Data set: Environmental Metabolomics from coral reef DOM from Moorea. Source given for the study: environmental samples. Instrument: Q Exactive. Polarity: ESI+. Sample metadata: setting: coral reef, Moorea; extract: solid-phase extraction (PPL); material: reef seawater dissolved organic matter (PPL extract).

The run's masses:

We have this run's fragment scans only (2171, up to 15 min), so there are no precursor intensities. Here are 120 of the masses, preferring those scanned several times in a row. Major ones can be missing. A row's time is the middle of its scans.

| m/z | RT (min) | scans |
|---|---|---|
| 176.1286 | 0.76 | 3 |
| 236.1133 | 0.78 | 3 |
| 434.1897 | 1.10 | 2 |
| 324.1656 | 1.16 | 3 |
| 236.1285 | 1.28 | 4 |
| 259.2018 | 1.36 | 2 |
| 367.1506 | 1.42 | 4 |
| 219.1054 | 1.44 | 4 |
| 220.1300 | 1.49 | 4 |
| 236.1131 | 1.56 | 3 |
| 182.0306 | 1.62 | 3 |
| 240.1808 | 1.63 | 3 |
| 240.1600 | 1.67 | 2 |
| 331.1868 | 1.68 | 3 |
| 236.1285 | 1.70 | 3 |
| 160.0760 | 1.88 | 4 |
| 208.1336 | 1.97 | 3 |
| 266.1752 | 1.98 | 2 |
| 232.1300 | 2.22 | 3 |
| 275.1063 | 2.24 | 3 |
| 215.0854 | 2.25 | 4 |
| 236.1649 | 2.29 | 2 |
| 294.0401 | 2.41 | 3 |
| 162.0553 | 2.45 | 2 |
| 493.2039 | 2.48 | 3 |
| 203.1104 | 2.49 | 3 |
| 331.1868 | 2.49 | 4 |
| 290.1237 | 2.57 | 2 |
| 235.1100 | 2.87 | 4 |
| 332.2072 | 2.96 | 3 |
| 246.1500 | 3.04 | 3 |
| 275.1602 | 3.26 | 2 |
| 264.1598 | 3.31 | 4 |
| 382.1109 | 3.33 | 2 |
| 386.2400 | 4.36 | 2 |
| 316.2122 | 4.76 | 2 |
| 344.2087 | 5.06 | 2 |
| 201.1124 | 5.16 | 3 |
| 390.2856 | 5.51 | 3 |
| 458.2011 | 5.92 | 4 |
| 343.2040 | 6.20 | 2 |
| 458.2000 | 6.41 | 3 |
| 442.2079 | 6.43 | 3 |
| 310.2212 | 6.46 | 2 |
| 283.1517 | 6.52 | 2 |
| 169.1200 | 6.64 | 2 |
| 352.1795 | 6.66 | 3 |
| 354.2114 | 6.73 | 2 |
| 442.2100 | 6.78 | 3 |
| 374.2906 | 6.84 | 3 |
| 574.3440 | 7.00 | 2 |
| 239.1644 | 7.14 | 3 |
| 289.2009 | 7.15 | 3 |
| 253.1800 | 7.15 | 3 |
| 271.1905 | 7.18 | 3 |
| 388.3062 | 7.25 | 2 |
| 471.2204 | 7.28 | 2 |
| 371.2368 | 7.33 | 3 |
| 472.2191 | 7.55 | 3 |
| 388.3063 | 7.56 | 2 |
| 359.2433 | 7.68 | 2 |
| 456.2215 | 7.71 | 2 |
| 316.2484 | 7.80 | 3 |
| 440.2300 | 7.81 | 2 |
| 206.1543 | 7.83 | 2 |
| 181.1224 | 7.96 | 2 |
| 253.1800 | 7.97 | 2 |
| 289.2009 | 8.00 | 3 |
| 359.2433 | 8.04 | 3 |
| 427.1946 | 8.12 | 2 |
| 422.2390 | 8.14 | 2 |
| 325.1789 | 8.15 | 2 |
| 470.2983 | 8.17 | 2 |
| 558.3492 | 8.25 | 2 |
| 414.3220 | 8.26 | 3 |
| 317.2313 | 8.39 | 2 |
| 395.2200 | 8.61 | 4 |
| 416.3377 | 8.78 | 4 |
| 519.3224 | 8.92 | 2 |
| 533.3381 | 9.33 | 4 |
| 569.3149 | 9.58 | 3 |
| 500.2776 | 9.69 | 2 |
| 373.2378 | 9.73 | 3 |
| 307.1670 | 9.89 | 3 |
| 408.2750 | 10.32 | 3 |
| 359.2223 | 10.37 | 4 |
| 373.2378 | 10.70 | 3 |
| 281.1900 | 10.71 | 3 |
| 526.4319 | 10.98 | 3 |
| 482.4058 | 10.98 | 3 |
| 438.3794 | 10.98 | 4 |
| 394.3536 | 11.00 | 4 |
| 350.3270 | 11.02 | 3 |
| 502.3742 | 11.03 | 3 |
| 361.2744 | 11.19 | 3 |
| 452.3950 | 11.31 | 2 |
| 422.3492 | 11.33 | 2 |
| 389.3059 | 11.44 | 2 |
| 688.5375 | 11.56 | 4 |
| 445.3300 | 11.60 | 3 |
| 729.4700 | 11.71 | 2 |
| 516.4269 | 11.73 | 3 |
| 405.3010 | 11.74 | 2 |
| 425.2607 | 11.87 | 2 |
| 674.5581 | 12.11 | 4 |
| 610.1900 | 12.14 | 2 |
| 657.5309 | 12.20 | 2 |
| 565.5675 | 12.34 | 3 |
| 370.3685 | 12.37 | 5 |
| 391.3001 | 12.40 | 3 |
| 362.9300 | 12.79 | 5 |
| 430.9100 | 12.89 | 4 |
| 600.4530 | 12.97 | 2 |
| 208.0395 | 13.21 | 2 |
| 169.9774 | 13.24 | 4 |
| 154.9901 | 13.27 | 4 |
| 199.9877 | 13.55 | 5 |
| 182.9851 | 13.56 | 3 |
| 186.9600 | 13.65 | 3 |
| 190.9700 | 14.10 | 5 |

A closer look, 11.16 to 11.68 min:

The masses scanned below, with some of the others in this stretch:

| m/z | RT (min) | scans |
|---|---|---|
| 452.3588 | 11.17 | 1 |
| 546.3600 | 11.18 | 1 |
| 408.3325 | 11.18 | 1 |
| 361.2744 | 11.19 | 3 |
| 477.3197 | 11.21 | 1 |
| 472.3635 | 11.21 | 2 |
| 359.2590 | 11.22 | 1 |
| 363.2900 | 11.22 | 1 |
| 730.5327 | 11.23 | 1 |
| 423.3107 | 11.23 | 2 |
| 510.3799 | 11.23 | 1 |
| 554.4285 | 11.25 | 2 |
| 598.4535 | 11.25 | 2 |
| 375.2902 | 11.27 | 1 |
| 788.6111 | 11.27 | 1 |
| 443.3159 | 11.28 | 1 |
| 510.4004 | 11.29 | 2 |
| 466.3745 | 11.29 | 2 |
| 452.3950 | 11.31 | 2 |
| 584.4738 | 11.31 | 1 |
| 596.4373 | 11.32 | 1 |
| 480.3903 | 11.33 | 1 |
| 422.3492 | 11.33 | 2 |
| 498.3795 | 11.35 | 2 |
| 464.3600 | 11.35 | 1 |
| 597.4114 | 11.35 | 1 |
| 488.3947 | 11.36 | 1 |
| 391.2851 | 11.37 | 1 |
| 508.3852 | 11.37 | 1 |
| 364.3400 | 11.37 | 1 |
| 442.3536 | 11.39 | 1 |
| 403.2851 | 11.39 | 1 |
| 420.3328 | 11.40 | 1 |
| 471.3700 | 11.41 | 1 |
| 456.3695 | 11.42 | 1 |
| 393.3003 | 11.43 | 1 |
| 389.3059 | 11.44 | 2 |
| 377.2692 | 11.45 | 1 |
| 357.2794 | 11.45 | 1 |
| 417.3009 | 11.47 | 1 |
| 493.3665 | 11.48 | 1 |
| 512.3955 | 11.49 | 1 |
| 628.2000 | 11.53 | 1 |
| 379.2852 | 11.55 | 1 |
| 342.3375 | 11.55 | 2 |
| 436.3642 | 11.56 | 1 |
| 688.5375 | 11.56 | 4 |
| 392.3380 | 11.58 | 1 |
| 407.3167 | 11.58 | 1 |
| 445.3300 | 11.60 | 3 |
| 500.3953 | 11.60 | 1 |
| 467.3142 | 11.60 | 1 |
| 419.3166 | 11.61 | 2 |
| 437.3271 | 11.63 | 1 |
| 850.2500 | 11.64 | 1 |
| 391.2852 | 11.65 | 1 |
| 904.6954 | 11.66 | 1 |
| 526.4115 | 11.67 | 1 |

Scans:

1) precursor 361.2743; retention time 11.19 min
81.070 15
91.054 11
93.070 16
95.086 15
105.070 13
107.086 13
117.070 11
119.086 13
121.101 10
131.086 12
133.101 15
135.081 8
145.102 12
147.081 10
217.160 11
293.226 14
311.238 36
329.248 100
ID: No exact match. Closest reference: Butaprost, CCCC1(C(O)CC=CC2C(O)CC(=O)C2CCCCCCC(=O)OC)CCC1 ([M+H-2H2O]+ 373.2737), shifted by -12.0000 (-C). Ion formula C23H37O3+. Treat the relationship as a lead only.
Peak assignments: m/z 329.248 C22H33O2+ | m/z 311.238 C22H31O+ | m/z 145.102 C11H13+ | m/z 133.101 C10H13+ | m/z 131.086 C10H11+ | m/z 121.101 C9H13+ | m/z 119.086 C9H11+ | m/z 117.070 C9H9+ | m/z 107.086 C8H11+ | m/z 105.070 C8H9+ | m/z 95.086 C7H11+ | m/z 93.070 C7H9+ | m/z 91.054 C7H7+ | m/z 81.070 C6H9+

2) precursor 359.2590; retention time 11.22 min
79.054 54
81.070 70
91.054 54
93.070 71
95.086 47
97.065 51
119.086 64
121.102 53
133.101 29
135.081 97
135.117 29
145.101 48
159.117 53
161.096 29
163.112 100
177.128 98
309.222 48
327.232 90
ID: The ion is C23H35O3+.
Peak assignments: m/z 327.232 C22H31O2+ | m/z 309.222 C22H29O+ | m/z 177.128 C12H17O+ | m/z 163.112 C11H15O+ | m/z 161.096 C11H13O+ | m/z 159.117 C12H15+ | m/z 145.101 C11H13+ | m/z 135.117 C10H15+ | m/z 135.081 C9H11O+ | m/z 133.101 C10H13+ | m/z 121.102 C9H13+ | m/z 119.086 C9H11+ | m/z 97.065 C6H9O+ | m/z 95.086 C7H11+ | m/z 93.070 C7H9+ | m/z 91.054 C7H7+ | m/z 81.070 C6H9+ | m/z 79.054 C6H7+

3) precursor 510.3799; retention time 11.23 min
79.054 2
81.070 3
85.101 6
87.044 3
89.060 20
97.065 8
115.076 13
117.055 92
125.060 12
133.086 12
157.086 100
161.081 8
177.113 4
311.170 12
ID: Ion formula probably C29H52NO6+. This ion alone may not settle the call.
Peak assignments: m/z 161.081 C7H13O4+ | m/z 157.086 C8H13O3+ | m/z 125.060 C7H9O2+ | m/z 117.055 C5H9O3+ | m/z 115.076 C6H11O2+ | m/z 97.065 C6H9O+ | m/z 85.101 C6H13+

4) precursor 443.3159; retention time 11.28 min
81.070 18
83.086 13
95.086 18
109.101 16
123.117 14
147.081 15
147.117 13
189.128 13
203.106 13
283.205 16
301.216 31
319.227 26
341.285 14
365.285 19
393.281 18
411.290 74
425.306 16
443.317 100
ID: The ion is C28H43O4+.
Peak assignments: m/z 443.317 C28H43O4+ precursor | m/z 425.306 C28H41O3+ | m/z 411.290 C27H39O3+ | m/z 393.281 C27H37O2+ | m/z 365.285 C26H37O+ | m/z 341.285 C24H37O+ | m/z 319.227 C20H31O3+ | m/z 301.216 C20H29O2+ | m/z 283.205 C20H27O+ | m/z 203.106 C13H15O2+ | m/z 189.128 C13H17O+ | m/z 147.117 C11H15+ | m/z 147.081 C10H11O+ | m/z 123.117 C9H15+ | m/z 109.101 C8H13+ | m/z 95.086 C7H11+ | m/z 83.086 C6H11+ | m/z 81.070 C6H9+

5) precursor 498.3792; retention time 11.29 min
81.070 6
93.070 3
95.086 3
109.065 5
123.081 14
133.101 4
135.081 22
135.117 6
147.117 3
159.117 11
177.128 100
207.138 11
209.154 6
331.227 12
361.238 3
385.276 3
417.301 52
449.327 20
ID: C28H52NO6+; most likely C28H48O6 as [M+NH4]+. No structure assigned.
Peak assignments: m/z 449.327 C27H45O5+ | m/z 417.301 C26H41O4+ | m/z 209.154 C13H21O2+ | m/z 207.138 C13H19O2+ | m/z 177.128 C12H17O+ | m/z 159.117 C12H15+ | m/z 135.117 C10H15+ | m/z 135.081 C9H11O+ | m/z 123.081 C8H11O+ | m/z 109.065 C7H9O+ | m/z 81.070 C6H9+

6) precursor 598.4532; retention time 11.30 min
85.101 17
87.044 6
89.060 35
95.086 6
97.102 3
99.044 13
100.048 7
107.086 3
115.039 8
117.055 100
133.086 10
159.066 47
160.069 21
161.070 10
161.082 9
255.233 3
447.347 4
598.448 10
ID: C30H64NO10+; most likely C30H60O10 as [M+NH4]+. No structure assigned. Class: Carboxylic acids and derivatives.
Peak assignments: m/z 598.448 C30H64NO10+ precursor | m/z 161.082 C7H13O4+ | m/z 159.066 C7H11O4+ | m/z 133.086 C6H13O3+ | m/z 117.055 C5H9O3+ | m/z 115.039 C5H7O3+ | m/z 99.044 C5H7O2+ | m/z 95.086 C7H11+ | m/z 89.060 C4H9O2+ | m/z 87.044 C4H7O2+ | m/z 85.101 C6H13+
Possible structures for C30H60O10 [M+NH4]+ (probability): CCCCCCCCCCCCCOCCOCCOCCOCCOCCOCCOCCOCC(=O)OC 34% | CCCCCCCCCCCCCOCCOCCOCCOCCOCCOCCOCCOCCC(=O)O 11% | something else 55%

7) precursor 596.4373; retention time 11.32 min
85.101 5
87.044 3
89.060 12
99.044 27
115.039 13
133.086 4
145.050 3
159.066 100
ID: C30H62NO10+; most likely C30H58O10 as [M+NH4]+. No structure assigned.
Peak assignments: m/z 159.066 C7H11O4+ | m/z 115.039 C5H7O3+ | m/z 99.044 C5H7O2+ | m/z 89.060 C4H9O2+ | m/z 85.101 C6H13+
Possible structures for C30H58O10 [M+NH4]+ (probability): CCCCCCCCCCCCCOCCOCCOCCOCCOCCOCCOC(=O)CCC(=O)OC (in silico) 17% | something else 83%

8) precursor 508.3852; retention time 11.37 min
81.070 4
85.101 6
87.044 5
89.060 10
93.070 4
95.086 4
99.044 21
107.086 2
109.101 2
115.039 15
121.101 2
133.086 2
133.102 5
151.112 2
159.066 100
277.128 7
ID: C26H54NO8+; most likely C26H50O8 as [M+NH4]+. No structure assigned. Class: Carboxylic acids and derivatives.
Peak assignments: m/z 277.128 C12H21O7+ | m/z 159.066 C7H11O4+ | m/z 133.102 C10H13+ | m/z 115.039 C5H7O3+ | m/z 99.044 C5H7O2+ | m/z 95.086 C7H11+ | m/z 93.070 C7H9+ | m/z 89.060 C4H9O2+ | m/z 87.044 C4H7O2+ | m/z 85.101 C6H13+ | m/z 81.070 C6H9+
Possible structures for C26H50O8 [M+NH4]+ (probability): CCCCCCCCCCCCCOCCOCCOCCOCCOC(=O)CCC(=O)OC (in silico) 19% | something else 81%

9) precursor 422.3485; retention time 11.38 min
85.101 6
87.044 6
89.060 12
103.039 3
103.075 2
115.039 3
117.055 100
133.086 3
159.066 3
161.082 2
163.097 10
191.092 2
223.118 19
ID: The ion is C22H48NO6+. Class: Carboxylic acids and derivatives.
Peak assignments: m/z 223.118 C9H19O6+ | m/z 163.097 C7H15O4+ | m/z 117.055 C5H9O3+ | m/z 87.044 C4H7O2+ | m/z 85.101 C6H13+

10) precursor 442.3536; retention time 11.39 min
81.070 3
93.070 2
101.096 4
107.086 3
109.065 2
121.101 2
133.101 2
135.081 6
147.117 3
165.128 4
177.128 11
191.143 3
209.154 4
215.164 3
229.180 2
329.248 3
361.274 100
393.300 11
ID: C25H48NO5+; most likely C25H44O5 as [M+NH4]+. No structure assigned.
Peak assignments: m/z 393.300 C24H41O4+ | m/z 361.274 C23H37O3+ | m/z 177.128 C12H17O+ | m/z 135.081 C9H11O+ | m/z 101.096 C6H13O+

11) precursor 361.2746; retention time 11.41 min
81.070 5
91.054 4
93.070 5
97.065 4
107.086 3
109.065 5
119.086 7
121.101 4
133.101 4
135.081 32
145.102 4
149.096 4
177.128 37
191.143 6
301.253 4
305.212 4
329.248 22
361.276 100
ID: The ion is C23H37O3+. Class: Fatty Acyls.
Peak assignments: m/z 361.276 C23H37O3+ precursor | m/z 329.248 C22H33O2+ | m/z 305.212 C19H29O3+ | m/z 301.253 C21H33O+ | m/z 191.143 C13H19O+ | m/z 177.128 C12H17O+ | m/z 149.096 C10H13O+ | m/z 145.102 C11H13+ | m/z 135.081 C9H11O+ | m/z 133.101 C10H13+ | m/z 121.101 C9H13+ | m/z 119.086 C9H11+ | m/z 109.065 C7H9O+ | m/z 107.086 C8H11+ | m/z 97.065 C6H9O+ | m/z 93.070 C7H9+ | m/z 91.054 C7H7+ | m/z 81.070 C6H9+

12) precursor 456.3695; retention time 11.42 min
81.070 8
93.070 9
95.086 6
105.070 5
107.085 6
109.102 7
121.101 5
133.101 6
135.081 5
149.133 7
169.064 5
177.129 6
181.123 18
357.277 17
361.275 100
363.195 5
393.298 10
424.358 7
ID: The ion is C26H50NO5+.
Peak assignments: m/z 361.275 C23H37O3+ | m/z 181.123 C11H17O2+ | m/z 149.133 C11H17+ | m/z 135.081 C9H11O+ | m/z 133.101 C10H13+ | m/z 121.101 C9H13+ | m/z 109.102 C8H13+ | m/z 107.085 C8H11+ | m/z 105.070 C8H9+ | m/z 95.086 C7H11+ | m/z 93.070 C7H9+ | m/z 81.070 C6H9+

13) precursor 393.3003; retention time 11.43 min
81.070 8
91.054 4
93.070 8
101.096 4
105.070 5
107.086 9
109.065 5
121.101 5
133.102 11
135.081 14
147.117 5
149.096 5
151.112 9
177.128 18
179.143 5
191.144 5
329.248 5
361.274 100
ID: The ion is C24H41O4+.
Peak assignments: m/z 361.274 C23H37O3+ | m/z 329.248 C22H33O2+ | m/z 191.144 C13H19O+ | m/z 179.143 C12H19O+ | m/z 177.128 C12H17O+ | m/z 151.112 C10H15O+ | m/z 149.096 C10H13O+ | m/z 147.117 C11H15+ | m/z 135.081 C9H11O+ | m/z 133.102 C10H13+ | m/z 121.101 C9H13+ | m/z 109.065 C7H9O+ | m/z 107.086 C8H11+ | m/z 105.070 C8H9+ | m/z 101.096 C6H13O+ | m/z 93.070 C7H9+ | m/z 91.054 C7H7+ | m/z 81.070 C6H9+

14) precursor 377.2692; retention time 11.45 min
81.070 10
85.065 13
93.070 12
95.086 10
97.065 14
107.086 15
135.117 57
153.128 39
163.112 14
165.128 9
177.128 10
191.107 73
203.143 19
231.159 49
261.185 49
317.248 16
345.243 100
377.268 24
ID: The ion is C23H37O4+.
Peak assignments: m/z 377.268 C23H37O4+ precursor | m/z 345.243 C22H33O3+ | m/z 317.248 C21H33O2+ | m/z 261.185 C17H25O2+ | m/z 231.159 C12H23O4+ | m/z 203.143 C14H19O+ | m/z 191.107 C12H15O2+ | m/z 177.128 C12H17O+ | m/z 165.128 C11H17O+ | m/z 163.112 C11H15O+ | m/z 153.128 C10H17O+ | m/z 135.117 C10H15+ | m/z 107.086 C8H11+ | m/z 97.065 C6H9O+ | m/z 95.086 C7H11+ | m/z 93.070 C7H9+ | m/z 85.065 C5H9O+ | m/z 81.070 C6H9+

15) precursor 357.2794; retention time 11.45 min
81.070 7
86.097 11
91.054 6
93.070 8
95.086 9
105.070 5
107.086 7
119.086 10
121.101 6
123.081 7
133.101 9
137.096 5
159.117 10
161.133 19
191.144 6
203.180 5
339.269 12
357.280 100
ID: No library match. No formula scored well. Losses from the precursor: H2O to 339.269. Fragments with one fitting formula: 161.133 C12H17+, 159.117 C12H15+, 137.096 C9H13O+, 133.101 C10H13+, 123.081 C8H11O+, 121.101 C9H13+, 119.086 C9H11+, 107.086 C8H11+, 105.070 C8H9+, 95.086 C7H11+, 93.070 C7H9+, 91.054 C7H7+, 86.097 C5H12N+, 81.070 C6H9+. Commonly read as 91.054 (benzyl or tropylium), 86.097 (leucine or isoleucine immonium), though other structures fit.

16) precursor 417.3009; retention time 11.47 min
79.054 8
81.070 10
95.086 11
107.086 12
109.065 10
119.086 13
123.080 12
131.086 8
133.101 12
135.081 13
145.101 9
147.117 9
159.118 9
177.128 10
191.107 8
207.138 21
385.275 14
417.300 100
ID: The ion is C26H41O4+.
Peak assignments: m/z 417.300 C26H41O4+ precursor | m/z 385.275 C25H37O3+ | m/z 207.138 C13H19O2+ | m/z 191.107 C12H15O2+ | m/z 177.128 C12H17O+ | m/z 159.118 C12H15+ | m/z 147.117 C11H15+ | m/z 145.101 C11H13+ | m/z 135.081 C9H11O+ | m/z 133.101 C10H13+ | m/z 131.086 C10H11+ | m/z 123.080 C8H11O+ | m/z 119.086 C9H11+ | m/z 109.065 C7H9O+ | m/z 107.086 C8H11+ | m/z 95.086 C7H11+ | m/z 81.070 C6H9+ | m/z 79.054 C6H7+

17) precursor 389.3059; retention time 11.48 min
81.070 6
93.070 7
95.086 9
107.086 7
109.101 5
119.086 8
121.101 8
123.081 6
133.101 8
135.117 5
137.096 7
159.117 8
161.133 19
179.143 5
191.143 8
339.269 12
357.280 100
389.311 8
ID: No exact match. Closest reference: Deoxycholic acid, CC(CCC(=O)O)C1CCC2C3CCC4CC(O)CCC4(C)C3CC(O)C12C ([M+H-H2O]+ 375.2894), shifted by +14.0157 (+CH2). Ion formula C25H41O3+. Treat the relationship as a lead only.
Peak assignments: m/z 357.280 C24H37O2+ | m/z 339.269 C24H35O+ | m/z 161.133 C12H17+ | m/z 159.117 C12H15+ | m/z 135.117 C10H15+ | m/z 133.101 C10H13+ | m/z 121.101 C9H13+ | m/z 119.086 C9H11+ | m/z 109.101 C8H13+ | m/z 107.086 C8H11+ | m/z 95.086 C7H11+ | m/z 93.070 C7H9+ | m/z 81.070 C6H9+

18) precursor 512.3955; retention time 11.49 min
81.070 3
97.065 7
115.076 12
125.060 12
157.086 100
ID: The ion is C29H54NO6+.
Peak assignments: m/z 157.086 C8H13O3+ | m/z 125.060 C7H9O2+ | m/z 115.076 C6H11O2+ | m/z 97.065 C6H9O+

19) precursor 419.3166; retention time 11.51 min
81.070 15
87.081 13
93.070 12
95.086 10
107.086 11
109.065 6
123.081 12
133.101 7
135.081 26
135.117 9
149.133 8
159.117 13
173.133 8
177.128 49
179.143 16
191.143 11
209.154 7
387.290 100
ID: The ion is C26H43O4+.
Peak assignments: m/z 387.290 C25H39O3+ | m/z 209.154 C13H21O2+ | m/z 191.143 C13H19O+ | m/z 179.143 C12H19O+ | m/z 177.128 C12H17O+ | m/z 173.133 C13H17+ | m/z 159.117 C12H15+ | m/z 149.133 C11H17+ | m/z 135.117 C10H15+ | m/z 135.081 C9H11O+ | m/z 133.101 C10H13+ | m/z 123.081 C8H11O+ | m/z 109.065 C7H9O+ | m/z 107.086 C8H11+ | m/z 95.086 C7H11+ | m/z 93.070 C7H9+ | m/z 87.081 C5H11O+ | m/z 81.070 C6H9+

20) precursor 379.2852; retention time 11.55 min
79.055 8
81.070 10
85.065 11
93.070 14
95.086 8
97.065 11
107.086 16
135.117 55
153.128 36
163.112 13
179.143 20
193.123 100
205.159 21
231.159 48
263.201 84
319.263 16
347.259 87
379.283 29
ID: The ion is C23H39O4+.
Peak assignments: m/z 379.283 C23H39O4+ precursor | m/z 347.259 C22H35O3+ | m/z 319.263 C21H35O2+ | m/z 263.201 C17H27O2+ | m/z 231.159 C12H23O4+ | m/z 205.159 C14H21O+ | m/z 193.123 C12H17O2+ | m/z 179.143 C12H19O+ | m/z 163.112 C11H15O+ | m/z 153.128 C10H17O+ | m/z 135.117 C10H15+ | m/z 107.086 C8H11+ | m/z 97.065 C6H9O+ | m/z 95.086 C7H11+ | m/z 93.070 C7H9+ | m/z 85.065 C5H9O+ | m/z 81.070 C6H9+ | m/z 79.055 C6H7+

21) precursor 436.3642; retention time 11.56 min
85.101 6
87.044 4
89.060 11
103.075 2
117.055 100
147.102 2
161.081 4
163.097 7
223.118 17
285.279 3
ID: C23H50NO6+; most likely C23H46O6 as [M+NH4]+. No structure assigned.
Peak assignments: m/z 223.118 C9H19O6+ | m/z 163.097 C7H15O4+ | m/z 117.055 C5H9O3+ | m/z 85.101 C6H13+
Possible structures for C23H46O6 [M+NH4]+ (probability): CCCCCCCCCCCCCCOCCOCCOCCOCC(=O)OC (in silico) 20% | something else 80%

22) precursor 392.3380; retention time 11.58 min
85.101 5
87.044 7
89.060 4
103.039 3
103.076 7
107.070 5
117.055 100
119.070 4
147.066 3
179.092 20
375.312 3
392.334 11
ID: C21H46NO5+; most likely C21H42O5 as [M+NH4]+. No structure assigned.
Peak assignments: m/z 392.334 C21H46NO5+ precursor | m/z 179.092 C7H15O5+ | m/z 119.070 C5H11O3+ | m/z 117.055 C5H9O3+ | m/z 107.070 C4H11O3+ | m/z 103.076 C5H11O2+ | m/z 87.044 C4H7O2+ | m/z 85.101 C6H13+
Possible structures for C21H42O5 [M+NH4]+ (probability): CCCCCCCCCCCCCCOCCOCCOCC(=O)OC (in silico) 17% | something else 83%

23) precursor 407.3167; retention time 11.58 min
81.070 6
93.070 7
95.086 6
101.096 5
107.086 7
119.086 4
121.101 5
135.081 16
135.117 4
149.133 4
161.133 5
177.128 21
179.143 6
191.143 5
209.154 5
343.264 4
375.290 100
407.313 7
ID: The ion is C25H43O4+.
Peak assignments: m/z 407.313 C25H43O4+ precursor | m/z 375.290 C24H39O3+ | m/z 343.264 C23H35O2+ | m/z 209.154 C13H21O2+ | m/z 191.143 C13H19O+ | m/z 179.143 C12H19O+ | m/z 177.128 C12H17O+ | m/z 161.133 C12H17+ | m/z 149.133 C11H17+ | m/z 135.081 C9H11O+ | m/z 121.101 C9H13+ | m/z 107.086 C8H11+ | m/z 101.096 C6H13O+ | m/z 95.086 C7H11+ | m/z 93.070 C7H9+ | m/z 81.070 C6H9+

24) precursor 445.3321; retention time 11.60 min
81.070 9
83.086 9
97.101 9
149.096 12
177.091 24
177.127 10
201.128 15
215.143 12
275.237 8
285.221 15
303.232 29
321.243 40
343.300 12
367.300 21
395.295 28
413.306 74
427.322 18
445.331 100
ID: The ion is C28H45O4+.
Peak assignments: m/z 445.331 C28H45O4+ precursor | m/z 427.322 C28H43O3+ | m/z 413.306 C27H41O3+ | m/z 395.295 C27H39O2+ | m/z 367.300 C26H39O+ | m/z 343.300 C24H39O+ | m/z 321.243 C20H33O3+ | m/z 303.232 C20H31O2+ | m/z 285.221 C20H29O+ | m/z 275.237 C19H31O+ | m/z 215.143 C15H19O+ | m/z 201.128 C14H17O+ | m/z 177.127 C12H17O+ | m/z 177.091 C11H13O2+ | m/z 149.096 C10H13O+ | m/z 97.101 C7H13+ | m/z 83.086 C6H11+ | m/z 81.070 C6H9+

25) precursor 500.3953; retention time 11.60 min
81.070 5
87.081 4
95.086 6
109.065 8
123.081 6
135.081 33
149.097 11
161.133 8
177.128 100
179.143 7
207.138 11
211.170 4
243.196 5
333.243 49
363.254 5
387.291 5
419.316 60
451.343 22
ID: C28H54NO6+; most likely C28H50O6 as [M+NH4]+. No structure assigned.
Peak assignments: m/z 451.343 C27H47O5+ | m/z 419.316 C26H43O4+ | m/z 387.291 C25H39O3+ | m/z 243.196 C14H27O3+ | m/z 211.170 C13H23O2+ | m/z 207.138 C13H19O2+ | m/z 179.143 C12H19O+ | m/z 177.128 C12H17O+ | m/z 161.133 C12H17+ | m/z 149.097 C10H13O+ | m/z 135.081 C9H11O+ | m/z 123.081 C8H11O+ | m/z 109.065 C7H9O+ | m/z 95.086 C7H11+ | m/z 87.081 C5H11O+ | m/z 81.070 C6H9+

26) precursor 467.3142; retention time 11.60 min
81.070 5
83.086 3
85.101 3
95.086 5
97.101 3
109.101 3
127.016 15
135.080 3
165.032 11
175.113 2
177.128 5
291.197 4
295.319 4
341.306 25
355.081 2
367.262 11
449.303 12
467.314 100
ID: The ion is C28H44NaO4+. This ion alone may not settle the call.
Peak assignments: m/z 467.314 C28H44NaO4+ precursor | m/z 449.303 C28H42NaO3+ | m/z 367.262 C23H36NaO2+ | m/z 341.306 C21H41O3+ | m/z 291.197 C18H27O3+ | m/z 177.128 C12H17O+ | m/z 175.113 C12H15O+ | m/z 165.032 C10H6NaO+ | m/z 135.080 C9H11O+ | m/z 127.016 C7H4NaO+ | m/z 109.101 C8H13+ | m/z 97.101 C7H13+ | m/z 95.086 C7H11+ | m/z 85.101 C6H13+ | m/z 83.086 C6H11+ | m/z 81.070 C6H9+

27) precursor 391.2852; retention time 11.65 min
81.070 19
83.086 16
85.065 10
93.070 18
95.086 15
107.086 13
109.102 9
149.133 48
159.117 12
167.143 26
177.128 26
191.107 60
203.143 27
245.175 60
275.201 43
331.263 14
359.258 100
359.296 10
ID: Ion formula probably C24H39O4+.
Peak assignments: m/z 359.258 C23H35O3+ | m/z 331.263 C22H35O2+ | m/z 275.201 C18H27O2+ | m/z 245.175 C13H25O4+ | m/z 203.143 C14H19O+ | m/z 191.107 C12H15O2+ | m/z 177.128 C12H17O+ | m/z 167.143 C11H19O+ | m/z 159.117 C12H15+ | m/z 149.133 C11H17+ | m/z 109.102 C8H13+ | m/z 107.086 C8H11+ | m/z 95.086 C7H11+ | m/z 93.070 C7H9+ | m/z 85.065 C5H9O+ | m/z 83.086 C6H11+ | m/z 81.070 C6H9+

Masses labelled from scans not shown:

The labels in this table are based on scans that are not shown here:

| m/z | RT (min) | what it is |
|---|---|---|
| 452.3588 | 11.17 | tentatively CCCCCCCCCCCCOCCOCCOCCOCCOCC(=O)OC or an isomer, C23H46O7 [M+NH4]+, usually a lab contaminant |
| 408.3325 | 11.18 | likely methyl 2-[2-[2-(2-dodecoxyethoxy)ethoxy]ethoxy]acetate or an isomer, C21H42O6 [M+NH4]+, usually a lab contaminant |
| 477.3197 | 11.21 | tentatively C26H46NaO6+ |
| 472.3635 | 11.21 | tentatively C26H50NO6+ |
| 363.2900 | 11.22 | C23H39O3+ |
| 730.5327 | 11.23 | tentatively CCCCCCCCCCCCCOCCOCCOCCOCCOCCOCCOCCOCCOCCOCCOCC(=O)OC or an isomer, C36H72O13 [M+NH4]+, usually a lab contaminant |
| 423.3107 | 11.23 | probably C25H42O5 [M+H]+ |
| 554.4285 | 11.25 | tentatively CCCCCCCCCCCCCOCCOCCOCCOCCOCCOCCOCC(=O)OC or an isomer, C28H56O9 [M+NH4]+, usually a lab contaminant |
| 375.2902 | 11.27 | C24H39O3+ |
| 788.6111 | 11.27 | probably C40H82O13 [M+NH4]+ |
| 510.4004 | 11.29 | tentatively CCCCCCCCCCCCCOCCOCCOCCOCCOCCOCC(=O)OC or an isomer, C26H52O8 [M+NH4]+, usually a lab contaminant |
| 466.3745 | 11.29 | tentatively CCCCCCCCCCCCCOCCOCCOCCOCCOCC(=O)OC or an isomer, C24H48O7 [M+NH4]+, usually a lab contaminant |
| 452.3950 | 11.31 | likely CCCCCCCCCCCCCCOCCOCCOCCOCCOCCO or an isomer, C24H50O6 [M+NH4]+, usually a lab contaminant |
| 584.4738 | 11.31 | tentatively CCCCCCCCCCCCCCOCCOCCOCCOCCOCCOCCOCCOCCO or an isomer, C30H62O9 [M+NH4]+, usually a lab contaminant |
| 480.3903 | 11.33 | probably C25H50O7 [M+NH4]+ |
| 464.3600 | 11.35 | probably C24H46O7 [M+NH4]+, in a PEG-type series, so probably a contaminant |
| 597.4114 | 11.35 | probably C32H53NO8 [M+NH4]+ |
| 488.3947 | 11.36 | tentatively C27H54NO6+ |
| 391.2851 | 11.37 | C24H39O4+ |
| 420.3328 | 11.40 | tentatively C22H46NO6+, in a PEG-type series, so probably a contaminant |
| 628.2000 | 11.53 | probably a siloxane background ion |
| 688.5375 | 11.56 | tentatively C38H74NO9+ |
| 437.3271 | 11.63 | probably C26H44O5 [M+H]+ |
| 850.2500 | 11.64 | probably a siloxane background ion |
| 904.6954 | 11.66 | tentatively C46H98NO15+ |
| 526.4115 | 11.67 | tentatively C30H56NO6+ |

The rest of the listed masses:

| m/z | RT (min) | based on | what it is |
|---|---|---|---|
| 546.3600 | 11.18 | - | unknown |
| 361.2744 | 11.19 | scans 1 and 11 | C23H37O3+ |
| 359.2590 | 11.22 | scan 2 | C23H35O3+ |
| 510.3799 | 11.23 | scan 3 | tentatively C29H52NO6+ |
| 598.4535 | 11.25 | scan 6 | probably C30H60O10 [M+NH4]+, in a PEG-type series, so probably a contaminant |
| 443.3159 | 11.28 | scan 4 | C28H43O4+ |
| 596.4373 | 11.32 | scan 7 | probably C30H58O10 [M+NH4]+, in a PEG-type series, so probably a contaminant |
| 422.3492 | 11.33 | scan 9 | C22H48NO6+, in a PEG-type series, so probably a contaminant |
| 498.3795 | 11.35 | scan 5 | probably C28H48O6 [M+NH4]+ |
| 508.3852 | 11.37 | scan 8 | probably C26H50O8 [M+NH4]+, in a PEG-type series, so probably a contaminant |
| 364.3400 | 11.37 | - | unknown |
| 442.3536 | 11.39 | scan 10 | probably C25H44O5 [M+NH4]+ |
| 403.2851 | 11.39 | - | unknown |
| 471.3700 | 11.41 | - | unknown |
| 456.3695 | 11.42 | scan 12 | C26H50NO5+ |
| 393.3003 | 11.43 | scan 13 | C24H41O4+ |
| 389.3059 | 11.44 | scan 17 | C25H41O3+ |
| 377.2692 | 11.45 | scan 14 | C23H37O4+ |
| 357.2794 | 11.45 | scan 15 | unknown |
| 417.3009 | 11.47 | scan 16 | C26H41O4+ |
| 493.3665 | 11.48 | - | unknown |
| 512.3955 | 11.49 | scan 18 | C29H54NO6+ |
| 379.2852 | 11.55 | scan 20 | C23H39O4+ |
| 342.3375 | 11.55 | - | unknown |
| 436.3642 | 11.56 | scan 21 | probably C23H46O6 [M+NH4]+ |
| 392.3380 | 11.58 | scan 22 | probably C21H42O5 [M+NH4]+ |
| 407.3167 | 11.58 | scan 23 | C25H43O4+ |
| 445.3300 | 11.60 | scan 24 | C28H45O4+ |
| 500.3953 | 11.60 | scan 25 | probably C28H50O6 [M+NH4]+ |
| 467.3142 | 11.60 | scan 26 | probably C28H44NaO4+ |
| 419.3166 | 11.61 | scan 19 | C26H43O4+ |
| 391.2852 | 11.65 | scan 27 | tentatively C24H39O4+ |